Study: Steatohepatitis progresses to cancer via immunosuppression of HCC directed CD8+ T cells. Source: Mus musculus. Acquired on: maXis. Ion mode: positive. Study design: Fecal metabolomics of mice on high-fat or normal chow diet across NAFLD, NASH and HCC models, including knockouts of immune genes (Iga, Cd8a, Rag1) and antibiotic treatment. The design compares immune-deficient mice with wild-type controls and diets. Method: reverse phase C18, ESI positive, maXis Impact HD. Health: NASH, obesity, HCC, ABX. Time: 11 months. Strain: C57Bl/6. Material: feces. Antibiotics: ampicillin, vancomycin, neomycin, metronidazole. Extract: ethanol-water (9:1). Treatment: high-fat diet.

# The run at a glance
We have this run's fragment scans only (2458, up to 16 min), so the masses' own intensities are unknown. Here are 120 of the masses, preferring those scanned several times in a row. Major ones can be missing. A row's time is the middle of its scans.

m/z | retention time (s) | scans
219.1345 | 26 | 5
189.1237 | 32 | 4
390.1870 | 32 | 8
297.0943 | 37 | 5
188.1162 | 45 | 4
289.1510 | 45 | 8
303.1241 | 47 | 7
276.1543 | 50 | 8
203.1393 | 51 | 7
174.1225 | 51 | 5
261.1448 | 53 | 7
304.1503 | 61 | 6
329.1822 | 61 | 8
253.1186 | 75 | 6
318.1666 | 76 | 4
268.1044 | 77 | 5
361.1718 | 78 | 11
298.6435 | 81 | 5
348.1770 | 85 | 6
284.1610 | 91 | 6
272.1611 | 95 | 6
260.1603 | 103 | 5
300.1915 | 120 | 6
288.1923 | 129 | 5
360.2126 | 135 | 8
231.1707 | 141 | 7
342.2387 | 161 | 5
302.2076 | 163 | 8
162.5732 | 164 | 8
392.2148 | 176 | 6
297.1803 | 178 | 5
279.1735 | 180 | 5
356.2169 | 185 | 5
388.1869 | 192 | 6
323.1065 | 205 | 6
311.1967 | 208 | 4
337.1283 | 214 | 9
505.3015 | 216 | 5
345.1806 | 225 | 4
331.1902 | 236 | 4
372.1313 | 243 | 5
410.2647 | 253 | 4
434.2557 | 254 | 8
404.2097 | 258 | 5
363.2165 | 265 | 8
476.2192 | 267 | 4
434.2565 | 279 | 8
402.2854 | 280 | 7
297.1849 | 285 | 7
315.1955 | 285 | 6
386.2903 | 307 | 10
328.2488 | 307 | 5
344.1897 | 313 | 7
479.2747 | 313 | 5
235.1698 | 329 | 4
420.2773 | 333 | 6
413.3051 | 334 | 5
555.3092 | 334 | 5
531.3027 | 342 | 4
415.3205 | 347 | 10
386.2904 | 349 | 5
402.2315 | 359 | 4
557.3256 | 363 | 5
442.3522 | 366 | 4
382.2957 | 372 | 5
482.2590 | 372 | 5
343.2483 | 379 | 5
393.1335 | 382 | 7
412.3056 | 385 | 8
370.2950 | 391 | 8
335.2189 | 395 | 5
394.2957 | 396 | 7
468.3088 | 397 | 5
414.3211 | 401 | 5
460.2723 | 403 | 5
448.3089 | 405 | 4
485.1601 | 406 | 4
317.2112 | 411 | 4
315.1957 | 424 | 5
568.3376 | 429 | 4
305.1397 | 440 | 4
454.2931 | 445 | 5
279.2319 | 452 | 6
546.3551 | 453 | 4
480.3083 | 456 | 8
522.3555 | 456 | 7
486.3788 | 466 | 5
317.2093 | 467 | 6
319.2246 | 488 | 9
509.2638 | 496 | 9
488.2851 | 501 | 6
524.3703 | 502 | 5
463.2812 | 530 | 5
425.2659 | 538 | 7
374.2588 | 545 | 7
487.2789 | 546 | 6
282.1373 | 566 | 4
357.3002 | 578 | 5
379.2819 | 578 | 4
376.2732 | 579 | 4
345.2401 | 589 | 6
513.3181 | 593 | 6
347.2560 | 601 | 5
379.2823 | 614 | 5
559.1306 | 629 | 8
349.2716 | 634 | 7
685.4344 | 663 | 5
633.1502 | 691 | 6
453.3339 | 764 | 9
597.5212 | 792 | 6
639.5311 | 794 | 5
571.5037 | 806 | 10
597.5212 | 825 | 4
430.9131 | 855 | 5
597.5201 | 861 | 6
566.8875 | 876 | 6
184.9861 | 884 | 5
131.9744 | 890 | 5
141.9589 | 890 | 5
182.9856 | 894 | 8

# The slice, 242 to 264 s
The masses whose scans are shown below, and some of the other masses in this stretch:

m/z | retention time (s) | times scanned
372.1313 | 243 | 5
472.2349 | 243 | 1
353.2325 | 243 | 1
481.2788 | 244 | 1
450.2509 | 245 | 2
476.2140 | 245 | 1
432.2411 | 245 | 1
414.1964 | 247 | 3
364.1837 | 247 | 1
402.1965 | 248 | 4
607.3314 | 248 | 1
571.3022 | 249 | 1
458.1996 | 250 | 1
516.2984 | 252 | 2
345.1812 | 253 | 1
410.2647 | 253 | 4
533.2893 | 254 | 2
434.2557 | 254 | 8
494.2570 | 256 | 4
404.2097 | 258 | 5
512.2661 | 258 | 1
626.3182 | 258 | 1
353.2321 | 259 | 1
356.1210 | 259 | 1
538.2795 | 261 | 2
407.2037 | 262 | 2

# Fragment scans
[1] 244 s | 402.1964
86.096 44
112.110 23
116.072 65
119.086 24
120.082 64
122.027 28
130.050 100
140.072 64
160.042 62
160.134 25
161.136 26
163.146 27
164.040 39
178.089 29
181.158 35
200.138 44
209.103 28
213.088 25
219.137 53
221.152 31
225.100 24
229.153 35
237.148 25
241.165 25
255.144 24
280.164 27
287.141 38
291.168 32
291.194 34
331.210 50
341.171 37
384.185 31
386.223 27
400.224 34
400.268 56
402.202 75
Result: Neutral losses: H2O to 384.185. Low-mass fragments fit 120.082 C8H10N+, 119.086 C9H11+, 116.072 C5H10NO2+, 86.096 C5H12N+. Often a marker: 120.082 (phenylalanine immonium), 86.096 (leucine or isoleucine immonium); isomers are possible.

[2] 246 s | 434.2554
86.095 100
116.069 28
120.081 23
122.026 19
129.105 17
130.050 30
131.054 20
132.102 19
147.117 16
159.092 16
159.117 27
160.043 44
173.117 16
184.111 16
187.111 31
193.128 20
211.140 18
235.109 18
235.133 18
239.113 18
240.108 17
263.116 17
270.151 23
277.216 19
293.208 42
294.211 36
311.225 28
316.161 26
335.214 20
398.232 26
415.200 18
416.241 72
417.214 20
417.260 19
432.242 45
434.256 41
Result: Neutral losses: 2 H2O to 398.232. Low-mass fragments fit 86.095 C5H12N+. Often a marker: 86.095 (leucine or isoleucine immonium); isomers are possible.

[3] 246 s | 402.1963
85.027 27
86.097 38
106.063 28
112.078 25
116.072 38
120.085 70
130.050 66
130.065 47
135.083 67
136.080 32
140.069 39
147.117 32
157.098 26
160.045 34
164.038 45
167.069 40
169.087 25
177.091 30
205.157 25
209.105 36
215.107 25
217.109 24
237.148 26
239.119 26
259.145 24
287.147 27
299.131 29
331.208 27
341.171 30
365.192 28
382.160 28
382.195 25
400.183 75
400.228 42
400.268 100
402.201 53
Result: Low-mass fragments fit 116.072 C5H10NO2+, 86.097 C5H12N+. Often a marker: 86.097 (leucine or isoleucine immonium); isomers are possible.

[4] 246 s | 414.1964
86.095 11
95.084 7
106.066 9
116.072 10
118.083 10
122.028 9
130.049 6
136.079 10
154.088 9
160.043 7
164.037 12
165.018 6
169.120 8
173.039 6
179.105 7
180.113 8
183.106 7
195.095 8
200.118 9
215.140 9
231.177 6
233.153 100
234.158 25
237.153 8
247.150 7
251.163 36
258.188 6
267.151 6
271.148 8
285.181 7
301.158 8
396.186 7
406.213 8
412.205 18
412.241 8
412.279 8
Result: Best ion formula, uncertain: C20H32NO6S+. This scan alone may not settle the call.
Peaks:
  106.066 = C7H8N+
  116.072 = C5H10NO2+
  122.028 = C3H8NO2S+
  130.049 = C5H8NO3+
  136.079 = C5H14NOS+
  154.088 = C8H12NO2+
  160.043 = C6H10NO2S+
  164.037 = C5H10NO3S+
  165.018 = C8H5O4+
  233.153 = C15H21O2+
  237.153 = C11H25O3S+
  251.163 = C15H23O3+
  396.186 = C20H30NO5S+ (H2O lost)

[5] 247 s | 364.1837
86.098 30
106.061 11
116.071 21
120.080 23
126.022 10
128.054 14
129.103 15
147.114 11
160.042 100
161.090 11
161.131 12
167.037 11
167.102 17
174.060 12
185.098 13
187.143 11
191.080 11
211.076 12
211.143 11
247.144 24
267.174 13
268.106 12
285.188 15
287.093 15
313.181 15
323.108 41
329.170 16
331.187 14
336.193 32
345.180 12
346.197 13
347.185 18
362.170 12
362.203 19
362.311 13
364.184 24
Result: Low-mass fragments fit 116.071 C5H10NO2+, 86.098 C5H12N+. Often a marker: 86.098 (leucine or isoleucine immonium); isomers are possible.

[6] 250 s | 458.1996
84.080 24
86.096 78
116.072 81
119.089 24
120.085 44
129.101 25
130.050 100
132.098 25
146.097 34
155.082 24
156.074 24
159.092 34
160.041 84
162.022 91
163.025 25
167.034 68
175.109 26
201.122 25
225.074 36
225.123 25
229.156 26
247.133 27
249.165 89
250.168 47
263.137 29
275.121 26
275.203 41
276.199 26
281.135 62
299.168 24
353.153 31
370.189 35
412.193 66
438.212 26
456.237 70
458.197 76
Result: Neutral losses: CH2O2 to 412.193. Low-mass fragments fit 116.072 C5H10NO2+, 86.096 C5H12N+, 84.080 C5H10N+. Often a marker: 86.096 (leucine or isoleucine immonium), 84.080 (lysine or pipecolate immonium); isomers are possible.

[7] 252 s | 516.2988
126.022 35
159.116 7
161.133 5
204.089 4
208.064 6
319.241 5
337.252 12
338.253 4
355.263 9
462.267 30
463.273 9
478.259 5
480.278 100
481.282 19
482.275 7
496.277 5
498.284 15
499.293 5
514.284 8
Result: C26H45NO7S, [M+H]+: taurohyocholic acid or an isomer (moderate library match). CC(CCC(=O)NCCS(=O)(=O)O)C1CCC2C3C(O)C(O)C4CC(O)CCC4(C)C3CCC12C.
Peaks:
  126.022 = C2H8NO3S+
  319.241 = C24H31+
  337.252 = C24H33O+
  462.267 = C26H40NO4S+ (3 H2O lost)
  480.278 = C26H42NO5S+ (2 H2O lost)
  498.284 = C26H44NO6S+ (H2O lost)

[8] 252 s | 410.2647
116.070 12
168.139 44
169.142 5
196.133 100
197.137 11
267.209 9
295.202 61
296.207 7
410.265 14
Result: C21H36N3O5+; most likely C21H35N3O5 as [M+H]+. No structure assigned. Likely class: Carboxylic acids and derivatives.
Peaks:
  116.070 = C5H10NO2+
  168.139 = C10H18NO+
  196.133 = C11H18NO2+
  295.202 = C16H27N2O3+
  410.265 = C21H36N3O5+ (precursor)

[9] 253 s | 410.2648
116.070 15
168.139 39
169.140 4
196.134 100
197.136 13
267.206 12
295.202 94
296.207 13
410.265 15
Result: C21H36N3O5+; most likely C21H35N3O5 as [M+H]+. No structure assigned. Likely class: Carboxylic acids and derivatives.
Peaks:
  116.070 = C5H10NO2+
  168.139 = C10H18NO+
  196.134 = C11H18NO2+
  267.206 = C15H27N2O2+
  295.202 = C16H27N2O3+
  410.265 = C21H36N3O5+ (precursor)

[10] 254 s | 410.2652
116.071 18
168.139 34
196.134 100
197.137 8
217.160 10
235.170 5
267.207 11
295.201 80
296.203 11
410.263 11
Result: C21H36N3O5+; most likely C21H35N3O5 as [M+H]+. No structure assigned. Likely class: Carboxylic acids and derivatives.
Peaks:
  116.071 = C5H10NO2+
  168.139 = C10H18NO+
  196.134 = C11H18NO2+
  217.160 = C15H21O+
  235.170 = C15H23O2+
  267.207 = C15H27N2O2+
  295.201 = C16H27N2O3+
  410.263 = C21H36N3O5+ (precursor)

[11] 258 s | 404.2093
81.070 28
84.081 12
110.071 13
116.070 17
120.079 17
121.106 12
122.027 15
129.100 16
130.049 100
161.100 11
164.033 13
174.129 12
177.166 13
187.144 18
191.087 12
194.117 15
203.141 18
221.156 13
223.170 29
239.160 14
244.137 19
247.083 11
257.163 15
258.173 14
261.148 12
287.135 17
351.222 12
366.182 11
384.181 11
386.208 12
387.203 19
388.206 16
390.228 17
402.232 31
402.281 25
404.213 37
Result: Low-mass fragments fit 116.070 C5H10NO2+, 84.081 C5H10N+.

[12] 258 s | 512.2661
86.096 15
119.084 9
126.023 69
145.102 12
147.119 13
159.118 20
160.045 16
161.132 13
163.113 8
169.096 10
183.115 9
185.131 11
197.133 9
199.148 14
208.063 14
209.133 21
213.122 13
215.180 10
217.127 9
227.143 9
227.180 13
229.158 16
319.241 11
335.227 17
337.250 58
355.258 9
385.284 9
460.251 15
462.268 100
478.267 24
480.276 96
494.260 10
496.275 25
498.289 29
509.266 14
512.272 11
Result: Best ion formula, uncertain: C26H42NO7S+. This ion alone may not settle the call.
Peaks:
  86.096 = C5H12N+
  119.084 = C9H11+
  126.023 = C2H8NO3S+
  145.102 = C11H13+
  159.118 = C12H15+
  160.045 = C6H10NO2S+
  161.132 = C12H17+
  163.113 = C11H15O+
  197.133 = C15H17+
  199.148 = C15H19+
  209.133 = C16H17+
  215.180 = C16H23+
  217.127 = C11H21O2S+
  227.143 = C16H19O+
  227.180 = C17H23+
  229.158 = C16H21O+
  319.241 = C24H31+
  335.227 = C17H35O4S+
  337.250 = C24H33O+
  494.260 = C26H40NO6S+ (H2O lost)
  512.272 = C26H42NO7S+ (precursor)

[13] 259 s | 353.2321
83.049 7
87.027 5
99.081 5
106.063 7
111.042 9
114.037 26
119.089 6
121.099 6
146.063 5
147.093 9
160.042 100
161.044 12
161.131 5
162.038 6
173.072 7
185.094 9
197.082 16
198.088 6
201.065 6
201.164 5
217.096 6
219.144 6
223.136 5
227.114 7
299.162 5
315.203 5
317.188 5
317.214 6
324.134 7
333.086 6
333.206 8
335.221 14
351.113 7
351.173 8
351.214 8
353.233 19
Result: Best ion formula, uncertain: C20H33O5+. This scan alone may not settle the call. Much of the strong signal is not assigned to this ion.

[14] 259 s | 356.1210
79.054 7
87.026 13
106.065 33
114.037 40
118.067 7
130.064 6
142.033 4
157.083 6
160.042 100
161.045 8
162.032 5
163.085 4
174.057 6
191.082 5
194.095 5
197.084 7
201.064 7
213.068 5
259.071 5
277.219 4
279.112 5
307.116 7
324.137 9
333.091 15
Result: Formula candidates: C16H20F2N3O2S+, score 0.29.

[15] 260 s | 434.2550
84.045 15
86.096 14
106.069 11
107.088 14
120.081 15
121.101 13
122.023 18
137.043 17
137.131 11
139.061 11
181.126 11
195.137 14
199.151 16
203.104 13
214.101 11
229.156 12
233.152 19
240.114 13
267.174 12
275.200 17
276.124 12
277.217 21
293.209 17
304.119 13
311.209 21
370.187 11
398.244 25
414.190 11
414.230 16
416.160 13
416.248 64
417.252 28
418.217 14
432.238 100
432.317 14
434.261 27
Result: Best ion formula, uncertain: C24H36NO6+.
Peaks:
  84.045 = C4H6NO+
  86.096 = C5H12N+
  120.081 = C8H10N+
  121.101 = C9H13+
  122.023 = C6H4NO2+
  139.061 = C4H11O5+
  195.137 = C12H19O2+
  233.152 = C15H21O2+
  267.174 = C19H23O+
  275.200 = C18H27O2+
  276.124 = C15H18NO4+
  277.217 = C18H29O2+
  293.209 = C18H29O3+
  304.119 = C16H18NO5+
  416.248 = C24H34NO5+ (H2O lost)

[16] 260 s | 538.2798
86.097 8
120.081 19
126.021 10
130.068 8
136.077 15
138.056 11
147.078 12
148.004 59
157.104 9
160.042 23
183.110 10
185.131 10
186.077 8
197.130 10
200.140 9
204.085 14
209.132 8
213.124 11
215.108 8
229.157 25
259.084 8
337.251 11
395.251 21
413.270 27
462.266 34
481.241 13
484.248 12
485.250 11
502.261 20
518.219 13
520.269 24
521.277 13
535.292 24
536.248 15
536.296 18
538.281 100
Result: [M+Na]+ of C26H45NO7S: Taurocholic acid, CC(CCC(=O)NCCS(=O)(=O)O)C1CCC2C3C(O)CC4CC(O)CCC4(C)C3CC(O)C12C, or an isomer much like it. Likely class: Steroids and steroid derivatives.
Peaks:
  86.097 = C5H12N+
  120.081 = C8H10N+
  130.068 = C6H12NS+
  136.077 = C8H10NO+
  138.056 = C7H8NO2+
  147.078 = C8H12NaO+
  157.104 = C9H17S+
  186.077 = C8H12NO4+
  200.140 = C12H19NNa+
  213.124 = C13H18NaO+
  520.269 = C26H43NNaO6S+ (H2O lost)
  538.281 = C26H45NNaO7S+ (precursor)
Possible structures for C26H45NO7S [M+Na]+ (probability):
  Taurocholic acid, CC(CCC(=O)NCCS(=O)(=O)O)C1CCC2C3C(O)CC4CC(O)CCC4(C)C3CC(O)C12C, p=0.27
  CC(CCC(=O)NCCS(=O)(=O)O)C1CCC2C3CC(O)C4CC(O)CCC4(C)C3CC(O)C12C, p=0.08
  CC(CCC(=O)NCCS(=O)(=O)O)C1CCC2C3(O)CCC4CC(O)CCC4(C)C3CC(O)C12C, p=0.06
  CC(CCC(=O)NCCS(=O)(=O)O)C1CCC2C3C(O)CC4CC(O)CCC4(C)C3C(O)CC12C, p=0.05
  not listed, p=0.54

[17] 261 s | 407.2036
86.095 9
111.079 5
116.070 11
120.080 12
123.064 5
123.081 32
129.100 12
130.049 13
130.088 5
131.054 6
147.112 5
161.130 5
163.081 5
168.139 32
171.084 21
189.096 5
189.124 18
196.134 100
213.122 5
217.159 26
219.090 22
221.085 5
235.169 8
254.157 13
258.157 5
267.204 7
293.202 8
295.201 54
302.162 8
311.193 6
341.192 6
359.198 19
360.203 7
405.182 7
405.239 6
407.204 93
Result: Neutral losses: CH4S to 359.198. Low-mass fragments fit 116.070 C5H10NO2+.

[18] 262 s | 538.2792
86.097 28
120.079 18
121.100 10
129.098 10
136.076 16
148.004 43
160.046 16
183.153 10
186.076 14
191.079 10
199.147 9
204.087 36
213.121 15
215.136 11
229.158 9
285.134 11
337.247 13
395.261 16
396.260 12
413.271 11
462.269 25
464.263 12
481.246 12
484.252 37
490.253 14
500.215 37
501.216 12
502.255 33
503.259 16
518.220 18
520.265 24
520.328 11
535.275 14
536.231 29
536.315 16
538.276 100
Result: C26H45NNaO7S+; most likely C26H45NO7S as [M+Na]+. No structure assigned.
Peaks:
  86.097 = C5H12N+
  120.079 = C6H11NNa+
  136.076 = C8H10NO+
  186.076 = C8H12NO4+
  396.260 = C22H38NO3S+
  538.276 = C26H45NNaO7S+ (precursor)

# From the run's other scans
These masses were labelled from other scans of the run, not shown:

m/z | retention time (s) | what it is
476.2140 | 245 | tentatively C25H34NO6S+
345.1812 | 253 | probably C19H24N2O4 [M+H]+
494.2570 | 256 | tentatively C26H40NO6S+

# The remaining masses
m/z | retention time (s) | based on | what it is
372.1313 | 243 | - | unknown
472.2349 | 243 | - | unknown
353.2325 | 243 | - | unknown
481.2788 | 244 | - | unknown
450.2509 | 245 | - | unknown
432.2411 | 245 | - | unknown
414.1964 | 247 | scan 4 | tentatively C20H32NO6S+
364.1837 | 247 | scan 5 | unknown
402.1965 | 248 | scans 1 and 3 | unknown
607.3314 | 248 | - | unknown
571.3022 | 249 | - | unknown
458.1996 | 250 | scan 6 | unknown
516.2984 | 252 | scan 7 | tentatively taurohyocholic acid or an isomer, C26H45NO7S [M+H]+
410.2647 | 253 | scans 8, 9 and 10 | probably C21H35N3O5 [M+H]+
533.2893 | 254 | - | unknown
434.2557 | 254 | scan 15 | tentatively C24H36NO6+
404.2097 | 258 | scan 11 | unknown
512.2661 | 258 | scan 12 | tentatively C26H42NO7S+
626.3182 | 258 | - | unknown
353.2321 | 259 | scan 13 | tentatively C20H33O5+ (the spectrum may be mixed)
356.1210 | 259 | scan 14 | unknown
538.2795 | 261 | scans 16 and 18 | Taurocholic acid or an isomer, C26H45NO7S [M+Na]+
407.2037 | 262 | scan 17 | unknown